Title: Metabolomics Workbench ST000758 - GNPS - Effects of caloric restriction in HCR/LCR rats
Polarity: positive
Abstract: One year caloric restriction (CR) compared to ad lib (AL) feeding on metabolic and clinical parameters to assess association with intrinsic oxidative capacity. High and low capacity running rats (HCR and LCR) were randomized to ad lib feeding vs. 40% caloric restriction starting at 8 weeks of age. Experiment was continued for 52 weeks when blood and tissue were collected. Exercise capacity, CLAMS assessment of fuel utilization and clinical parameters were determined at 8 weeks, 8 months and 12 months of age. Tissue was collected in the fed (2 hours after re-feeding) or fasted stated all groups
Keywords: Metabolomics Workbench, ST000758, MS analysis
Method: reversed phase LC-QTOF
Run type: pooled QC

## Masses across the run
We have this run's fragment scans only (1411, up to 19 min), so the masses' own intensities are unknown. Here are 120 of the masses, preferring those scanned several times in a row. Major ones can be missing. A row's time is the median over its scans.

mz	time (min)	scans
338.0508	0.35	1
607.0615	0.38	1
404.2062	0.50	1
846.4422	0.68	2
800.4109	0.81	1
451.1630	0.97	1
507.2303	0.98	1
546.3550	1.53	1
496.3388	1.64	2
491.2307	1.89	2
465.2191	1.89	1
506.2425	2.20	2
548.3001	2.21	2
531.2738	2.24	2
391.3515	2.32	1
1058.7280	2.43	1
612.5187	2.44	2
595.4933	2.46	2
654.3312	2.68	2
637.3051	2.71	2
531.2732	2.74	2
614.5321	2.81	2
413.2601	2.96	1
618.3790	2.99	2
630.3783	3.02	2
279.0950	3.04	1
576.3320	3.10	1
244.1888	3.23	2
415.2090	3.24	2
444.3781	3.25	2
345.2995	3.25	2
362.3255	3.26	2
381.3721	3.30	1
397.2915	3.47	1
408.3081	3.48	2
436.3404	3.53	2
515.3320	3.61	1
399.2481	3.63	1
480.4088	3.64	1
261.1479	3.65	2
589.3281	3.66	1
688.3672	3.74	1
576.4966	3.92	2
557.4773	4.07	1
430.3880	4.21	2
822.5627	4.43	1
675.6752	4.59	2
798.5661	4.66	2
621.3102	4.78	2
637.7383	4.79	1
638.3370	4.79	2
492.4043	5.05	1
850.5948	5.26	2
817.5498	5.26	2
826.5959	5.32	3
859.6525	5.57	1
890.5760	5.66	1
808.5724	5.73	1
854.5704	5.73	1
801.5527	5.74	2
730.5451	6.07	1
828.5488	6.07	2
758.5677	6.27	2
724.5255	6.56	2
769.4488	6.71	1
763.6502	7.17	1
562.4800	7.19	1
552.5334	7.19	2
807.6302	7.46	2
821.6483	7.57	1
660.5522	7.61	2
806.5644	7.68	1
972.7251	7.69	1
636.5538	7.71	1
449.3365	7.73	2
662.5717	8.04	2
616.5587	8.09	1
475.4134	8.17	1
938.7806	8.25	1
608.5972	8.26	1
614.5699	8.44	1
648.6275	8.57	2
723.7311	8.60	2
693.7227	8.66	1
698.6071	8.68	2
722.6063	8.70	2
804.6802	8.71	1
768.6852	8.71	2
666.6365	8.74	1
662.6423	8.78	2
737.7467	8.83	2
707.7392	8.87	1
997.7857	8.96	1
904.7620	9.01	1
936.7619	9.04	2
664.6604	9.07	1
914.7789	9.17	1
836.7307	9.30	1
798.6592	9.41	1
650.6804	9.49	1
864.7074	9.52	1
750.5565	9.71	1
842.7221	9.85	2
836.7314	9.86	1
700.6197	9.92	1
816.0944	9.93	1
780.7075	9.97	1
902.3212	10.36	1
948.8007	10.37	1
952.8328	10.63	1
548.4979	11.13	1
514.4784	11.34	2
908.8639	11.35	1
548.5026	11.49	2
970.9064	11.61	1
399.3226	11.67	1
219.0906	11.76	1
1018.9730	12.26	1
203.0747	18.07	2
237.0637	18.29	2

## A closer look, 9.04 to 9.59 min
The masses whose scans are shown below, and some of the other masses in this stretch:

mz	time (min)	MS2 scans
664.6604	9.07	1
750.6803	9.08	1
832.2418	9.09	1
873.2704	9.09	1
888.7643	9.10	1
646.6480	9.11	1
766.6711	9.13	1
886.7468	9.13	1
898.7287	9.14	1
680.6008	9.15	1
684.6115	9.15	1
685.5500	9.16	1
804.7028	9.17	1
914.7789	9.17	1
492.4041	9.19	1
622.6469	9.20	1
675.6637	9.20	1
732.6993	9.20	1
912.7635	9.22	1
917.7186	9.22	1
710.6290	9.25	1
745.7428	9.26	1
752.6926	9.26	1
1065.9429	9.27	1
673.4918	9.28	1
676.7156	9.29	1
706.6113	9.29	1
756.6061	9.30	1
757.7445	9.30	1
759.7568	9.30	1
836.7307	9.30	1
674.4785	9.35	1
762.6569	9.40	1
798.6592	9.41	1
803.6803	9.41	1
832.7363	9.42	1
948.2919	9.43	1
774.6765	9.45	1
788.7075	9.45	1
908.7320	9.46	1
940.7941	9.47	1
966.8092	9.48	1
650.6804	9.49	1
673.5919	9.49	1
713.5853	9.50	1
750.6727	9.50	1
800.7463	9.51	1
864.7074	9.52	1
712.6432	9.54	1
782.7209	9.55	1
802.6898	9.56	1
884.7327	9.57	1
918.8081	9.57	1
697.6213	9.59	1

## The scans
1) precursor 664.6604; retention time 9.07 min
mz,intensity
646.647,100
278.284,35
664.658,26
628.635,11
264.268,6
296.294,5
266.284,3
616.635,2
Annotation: Ion C43H86NO3+, likely [M+H]+ of C43H85NO3; structure open. (p = 0.99). Likely class: Sphingolipids.
Fragment ions: 664.658 C43H86NO3+ precursor; 646.647 C43H84NO2+ (H2O lost); 296.294 C19H38NO+; 278.284 C19H36N+; 264.268 C18H34N+

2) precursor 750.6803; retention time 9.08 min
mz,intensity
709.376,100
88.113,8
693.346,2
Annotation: Tentative composition C50H88NO3+. This scan alone may not settle the call. Much of the strong signal is not assigned to this ion.

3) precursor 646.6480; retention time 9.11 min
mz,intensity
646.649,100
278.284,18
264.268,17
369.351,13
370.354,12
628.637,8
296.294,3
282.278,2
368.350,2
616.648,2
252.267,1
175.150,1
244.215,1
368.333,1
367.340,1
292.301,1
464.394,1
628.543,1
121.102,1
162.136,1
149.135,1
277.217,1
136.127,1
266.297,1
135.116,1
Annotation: Comes out with scan 1, and together they fit one molecule, C43H85NO3, as [M+H]+ there and [M+H-H2O]+ here. So this ion is probably C43H84NO2+.
Fragment ions: 646.649 C43H84NO2+ precursor; 628.637 C43H82NO+ (H2O lost); 296.294 C19H38NO+; 282.278 C18H36NO+; 278.284 C19H36N+; 264.268 C18H34N+; 252.267 C17H34N+

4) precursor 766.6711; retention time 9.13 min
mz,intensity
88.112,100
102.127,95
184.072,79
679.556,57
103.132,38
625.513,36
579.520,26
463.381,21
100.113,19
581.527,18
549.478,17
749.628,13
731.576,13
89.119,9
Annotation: Small ions: 102.127 C6H16N+, 100.113 C6H14N+, 88.112 C5H14N+.

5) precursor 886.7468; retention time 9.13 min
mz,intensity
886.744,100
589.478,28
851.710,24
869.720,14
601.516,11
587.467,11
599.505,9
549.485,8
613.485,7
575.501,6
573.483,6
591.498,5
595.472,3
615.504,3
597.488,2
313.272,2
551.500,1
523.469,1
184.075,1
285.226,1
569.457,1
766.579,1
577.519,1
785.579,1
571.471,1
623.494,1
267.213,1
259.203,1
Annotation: Ion formula C55H100NO7+; adduct and structure open. (p = 0.98). Likely class: Glycerolipids.
Fragment ions: 886.744 C55H100NO7+ precursor; 869.720 C55H97O7+ (NH3 lost); 851.710 C55H95O6+ (H2O + NH3 lost); 613.485 C39H65O5+; 601.516 C39H69O4+; 599.505 C39H67O4+; 597.488 C39H65O4+; 591.498 C37H67O5+; 587.467 C37H63O5+; 575.501 C37H67O4+; 551.500 C35H67O4+; 549.485 C35H65O4+; 313.272 C19H37O3+

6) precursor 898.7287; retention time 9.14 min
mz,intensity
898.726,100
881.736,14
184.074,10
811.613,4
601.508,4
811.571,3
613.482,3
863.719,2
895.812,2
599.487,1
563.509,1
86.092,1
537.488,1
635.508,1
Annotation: Lipid: PC 44:2 (C52H100NO8P, [M+H]+).
Fragment ions: 898.726 C52H101NO8P+ precursor; 613.482 C32H70O8P+; 601.508 C38H67NO4+•; 537.488 C34H65O4+; 184.074 C5H15NO4P+

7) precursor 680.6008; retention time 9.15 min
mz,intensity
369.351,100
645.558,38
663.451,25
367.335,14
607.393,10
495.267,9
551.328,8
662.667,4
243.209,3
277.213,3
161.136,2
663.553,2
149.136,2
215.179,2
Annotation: Ranked ion formulas (unconfirmed): C45H78NO3+ 0.10.

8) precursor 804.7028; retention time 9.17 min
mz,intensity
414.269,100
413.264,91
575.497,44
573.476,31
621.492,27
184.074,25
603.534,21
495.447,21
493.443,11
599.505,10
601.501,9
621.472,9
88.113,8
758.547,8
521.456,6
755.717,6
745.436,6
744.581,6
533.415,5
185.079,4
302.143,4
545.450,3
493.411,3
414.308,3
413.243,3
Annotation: Tentative composition C50H94NO6+.

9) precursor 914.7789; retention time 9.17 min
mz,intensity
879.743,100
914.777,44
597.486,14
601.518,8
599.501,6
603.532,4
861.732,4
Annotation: Tentative composition C57H104NO7+.
Fragment ions: 914.777 C57H104NO7+ precursor; 879.743 C57H99O6+ (H2O + NH3 lost); 603.532 C39H71O4+; 601.518 C39H69O4+; 599.501 C39H67O4+; 597.486 C39H65O4+

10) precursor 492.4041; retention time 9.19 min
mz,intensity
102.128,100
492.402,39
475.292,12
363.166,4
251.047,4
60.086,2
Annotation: Tentative composition C30H54NO4+. This scan alone may not settle the call. (p = 0.72).
Fragment ions: 492.402 C30H54NO4+ precursor; 102.128 C6H16N+

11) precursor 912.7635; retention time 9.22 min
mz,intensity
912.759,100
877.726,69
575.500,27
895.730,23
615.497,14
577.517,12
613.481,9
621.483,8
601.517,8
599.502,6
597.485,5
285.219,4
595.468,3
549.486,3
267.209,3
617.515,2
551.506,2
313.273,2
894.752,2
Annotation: Tentative composition C57H102NO7+.
Fragment ions: 912.759 C57H102NO7+ precursor; 877.726 C57H97O6+ (H2O + NH3 lost); 615.497 C39H67O5+; 613.481 C39H65O5+; 601.517 C39H69O4+; 599.502 C39H67O4+; 597.485 C39H65O4+; 577.517 C37H69O4+; 575.500 C37H67O4+

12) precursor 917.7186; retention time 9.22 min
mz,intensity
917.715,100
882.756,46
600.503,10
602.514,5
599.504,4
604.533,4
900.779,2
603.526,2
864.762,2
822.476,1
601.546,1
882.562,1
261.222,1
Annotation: Ion formula C57H98NaO7+; adduct and structure open. Another ion of the same compound would help confirm this.

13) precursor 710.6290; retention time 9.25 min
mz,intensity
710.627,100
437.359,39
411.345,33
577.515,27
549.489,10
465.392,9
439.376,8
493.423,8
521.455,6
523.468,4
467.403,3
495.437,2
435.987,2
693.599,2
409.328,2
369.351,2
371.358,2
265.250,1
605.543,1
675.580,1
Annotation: Lipid: TG 40:1 (C43H80O6, [M+NH4]+).
Fragment ions: 710.627 C43H84NO6+ precursor; 693.599 C43H81O6+ (NH3 lost); 577.515 C37H69O4+ (C6H15NO2 lost); 549.489 C35H65O4+ (C8H19NO2 lost); 521.455 C33H61O4+ (C10H23NO2 lost); 493.423 C31H57O4+; 465.392 C29H53O4+; 439.376 C27H51O4+; 411.345 C25H47O4+; 369.351 C27H45+

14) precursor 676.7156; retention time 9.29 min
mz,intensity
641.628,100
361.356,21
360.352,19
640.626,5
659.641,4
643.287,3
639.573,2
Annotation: Reads as inorganic or metal-containing ion. (p = 0.80)

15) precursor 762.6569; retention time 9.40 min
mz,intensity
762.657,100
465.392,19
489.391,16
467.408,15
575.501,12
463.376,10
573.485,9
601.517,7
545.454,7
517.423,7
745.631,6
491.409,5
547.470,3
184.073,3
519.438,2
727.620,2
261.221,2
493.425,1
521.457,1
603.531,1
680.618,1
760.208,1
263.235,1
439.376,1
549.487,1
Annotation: [M+NH4]+ of TG 44:3, C47H84O6 (rule-based lipid annotation).
Fragment ions: 762.657 C47H88NO6+ precursor; 745.631 C47H85O6+ (NH3 lost); 727.620 C47H83O5+ (H2O + NH3 lost); 680.618 C42H82NO5+ (C5H6O lost); 601.517 C39H69O4+ (C8H19NO2 lost); 575.501 C37H67O4+ (C10H21NO2 lost); 573.485 C37H65O4+ (C10H23NO2 lost); 547.470 C35H63O4+; 545.454 C35H61O4+; 521.457 C33H61O4+; 519.438 C33H59O4+; 517.423 C33H57O4+; 493.425 C31H57O4+; 491.409 C31H55O4+; 489.391 C31H53O4+; 467.408 C29H55O4+; 465.392 C29H53O4+; 463.376 C29H51O4+; 263.235 C18H31O+; 261.221 C18H29O+

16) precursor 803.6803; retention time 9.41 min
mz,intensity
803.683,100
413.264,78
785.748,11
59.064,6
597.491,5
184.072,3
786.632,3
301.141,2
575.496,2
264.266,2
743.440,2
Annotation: Tentative composition C49H91N2O6+. Another ion of the same compound would help confirm this. (p = 0.70).
Fragment ions: 803.683 C49H91N2O6+ precursor; 413.264 C21H37N2O6+

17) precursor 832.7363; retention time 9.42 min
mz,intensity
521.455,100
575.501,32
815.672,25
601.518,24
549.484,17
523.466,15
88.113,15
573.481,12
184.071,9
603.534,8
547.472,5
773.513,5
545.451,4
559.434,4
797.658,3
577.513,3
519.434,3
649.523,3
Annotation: Tentative composition C52H98NO6+. The call may need more than this one scan. (p = 0.65).
Fragment ions: 603.534 C39H71O4+; 601.518 C39H69O4+; 575.501 C37H67O4+; 547.472 C35H63O4+; 521.455 C33H61O4+

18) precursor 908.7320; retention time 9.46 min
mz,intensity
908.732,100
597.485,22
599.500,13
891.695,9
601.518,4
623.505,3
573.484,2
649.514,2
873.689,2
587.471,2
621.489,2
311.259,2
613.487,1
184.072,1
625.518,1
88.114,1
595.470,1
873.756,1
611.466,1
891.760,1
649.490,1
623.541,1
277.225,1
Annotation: Ion C57H98NO7+, likely [M+NH4]+ of C57H94O7; structure open. (p = 0.97). Likely class: Glycerolipids.
Fragment ions: 908.732 C57H98NO7+ precursor; 625.518 C41H69O4+; 623.505 C41H67O4+; 621.489 C41H65O4+; 613.487 C39H65O5+; 611.466 C39H63O5+; 601.518 C39H69O4+; 599.500 C39H67O4+; 597.485 C39H65O4+; 595.470 C39H63O4+; 311.259 C19H35O3+

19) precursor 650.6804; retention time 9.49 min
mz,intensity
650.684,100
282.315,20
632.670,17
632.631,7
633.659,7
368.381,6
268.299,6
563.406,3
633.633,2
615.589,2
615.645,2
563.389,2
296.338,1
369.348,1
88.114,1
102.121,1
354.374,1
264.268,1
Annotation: Tentative composition C43H88NO2+. This scan alone may not settle the call. (p = 0.75).
Fragment ions: 650.684 C43H88NO2+ precursor; 632.670 C43H86NO+ (H2O lost); 615.645 C43H83O+ (H2O + NH3 lost); 282.315 C19H40N+; 268.299 C18H38N+

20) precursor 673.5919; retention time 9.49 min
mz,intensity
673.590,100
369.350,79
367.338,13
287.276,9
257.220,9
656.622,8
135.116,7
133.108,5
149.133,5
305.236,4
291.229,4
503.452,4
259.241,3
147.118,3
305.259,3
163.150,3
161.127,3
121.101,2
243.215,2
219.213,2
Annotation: Small ions: 149.133 C11H17+, 135.116 C10H15+.

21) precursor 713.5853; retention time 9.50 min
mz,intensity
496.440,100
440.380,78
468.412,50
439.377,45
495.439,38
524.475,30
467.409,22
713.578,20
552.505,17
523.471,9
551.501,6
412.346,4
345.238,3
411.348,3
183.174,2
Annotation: Ion formula C47H78NaO3+; adduct and structure open. Another ion of the same compound would help confirm this. Much of the strong signal is not assigned to this ion.

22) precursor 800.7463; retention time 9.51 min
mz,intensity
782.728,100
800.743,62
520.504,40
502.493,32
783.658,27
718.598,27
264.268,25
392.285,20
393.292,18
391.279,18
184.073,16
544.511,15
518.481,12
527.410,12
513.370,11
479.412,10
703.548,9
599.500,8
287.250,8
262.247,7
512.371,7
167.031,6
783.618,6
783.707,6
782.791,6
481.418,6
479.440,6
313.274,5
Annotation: Tentative composition C52H98NO4+. This scan alone may not settle the call.

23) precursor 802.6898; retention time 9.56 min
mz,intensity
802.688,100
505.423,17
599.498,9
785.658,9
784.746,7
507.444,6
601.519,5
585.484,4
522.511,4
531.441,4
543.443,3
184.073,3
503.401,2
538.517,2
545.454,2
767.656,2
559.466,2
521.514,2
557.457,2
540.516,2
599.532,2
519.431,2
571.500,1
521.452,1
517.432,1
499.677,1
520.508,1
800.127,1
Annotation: Tentative composition C50H92NO6+. This scan alone may not settle the call. (p = 0.72).
Fragment ions: 802.688 C50H92NO6+ precursor; 767.656 C50H87O5+ (H2O + NH3 lost); 601.519 C39H69O4+; 585.484 C38H65O4+; 557.457 C36H61O4+; 545.454 C35H61O4+; 543.443 C35H59O4+; 540.516 C37H66NO+; 538.517 C34H68NO3+; 531.441 C34H59O4+; 520.508 C34H66NO2+; 507.444 C32H59O4+; 505.423 C32H57O4+

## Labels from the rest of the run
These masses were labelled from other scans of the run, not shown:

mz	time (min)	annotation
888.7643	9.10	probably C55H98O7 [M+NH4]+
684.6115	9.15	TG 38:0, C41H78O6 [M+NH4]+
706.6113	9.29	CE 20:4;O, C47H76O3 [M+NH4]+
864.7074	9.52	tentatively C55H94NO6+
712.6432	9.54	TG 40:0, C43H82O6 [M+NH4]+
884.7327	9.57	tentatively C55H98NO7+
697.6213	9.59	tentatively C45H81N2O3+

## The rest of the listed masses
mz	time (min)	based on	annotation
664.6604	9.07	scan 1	probably C43H85NO3 [M+H]+
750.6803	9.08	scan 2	tentatively C50H88NO3+ (the spectrum may be mixed)
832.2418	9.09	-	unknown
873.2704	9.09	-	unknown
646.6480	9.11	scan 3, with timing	probably [M+H-H2O]+ of the molecule that gives 664.6604 (C43H85NO3)
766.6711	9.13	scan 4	unknown
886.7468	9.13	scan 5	C55H100NO7+
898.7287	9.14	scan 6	PC 44:2, C52H100NO8P [M+H]+
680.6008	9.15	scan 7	unknown
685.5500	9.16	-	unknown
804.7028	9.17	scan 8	tentatively C50H94NO6+
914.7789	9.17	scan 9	tentatively C57H104NO7+
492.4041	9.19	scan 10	tentatively C30H54NO4+
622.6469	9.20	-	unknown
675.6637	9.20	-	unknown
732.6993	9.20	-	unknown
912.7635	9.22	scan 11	tentatively C57H102NO7+
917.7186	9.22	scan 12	probably C57H98NaO7+
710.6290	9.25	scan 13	TG 40:1, C43H80O6 [M+NH4]+
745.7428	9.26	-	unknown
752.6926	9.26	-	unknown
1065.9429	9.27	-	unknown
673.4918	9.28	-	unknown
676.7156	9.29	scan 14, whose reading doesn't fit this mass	unknown
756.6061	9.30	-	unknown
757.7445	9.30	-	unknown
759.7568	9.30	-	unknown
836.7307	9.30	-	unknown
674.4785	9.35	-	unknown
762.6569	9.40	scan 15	TG 44:3, C47H84O6 [M+NH4]+
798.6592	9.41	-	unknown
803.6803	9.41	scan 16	tentatively C49H91N2O6+
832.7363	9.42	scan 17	tentatively C52H98NO6+
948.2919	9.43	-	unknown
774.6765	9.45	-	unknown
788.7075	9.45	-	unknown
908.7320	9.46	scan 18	probably C57H94O7 [M+NH4]+
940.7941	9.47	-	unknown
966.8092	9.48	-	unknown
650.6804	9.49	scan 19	tentatively C43H88NO2+
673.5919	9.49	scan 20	unknown
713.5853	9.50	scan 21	probably C47H78NaO3+ (the spectrum may be mixed)
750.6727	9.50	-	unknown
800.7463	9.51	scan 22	tentatively C52H98NO4+
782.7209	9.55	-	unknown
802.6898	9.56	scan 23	tentatively C50H92NO6+
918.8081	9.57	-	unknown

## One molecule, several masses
- At 9.07 min, 2 masses probably come from one molecule, C43H85NO3: 664.6604 [M+H]+ and 646.6480 [M+H-H2O]+.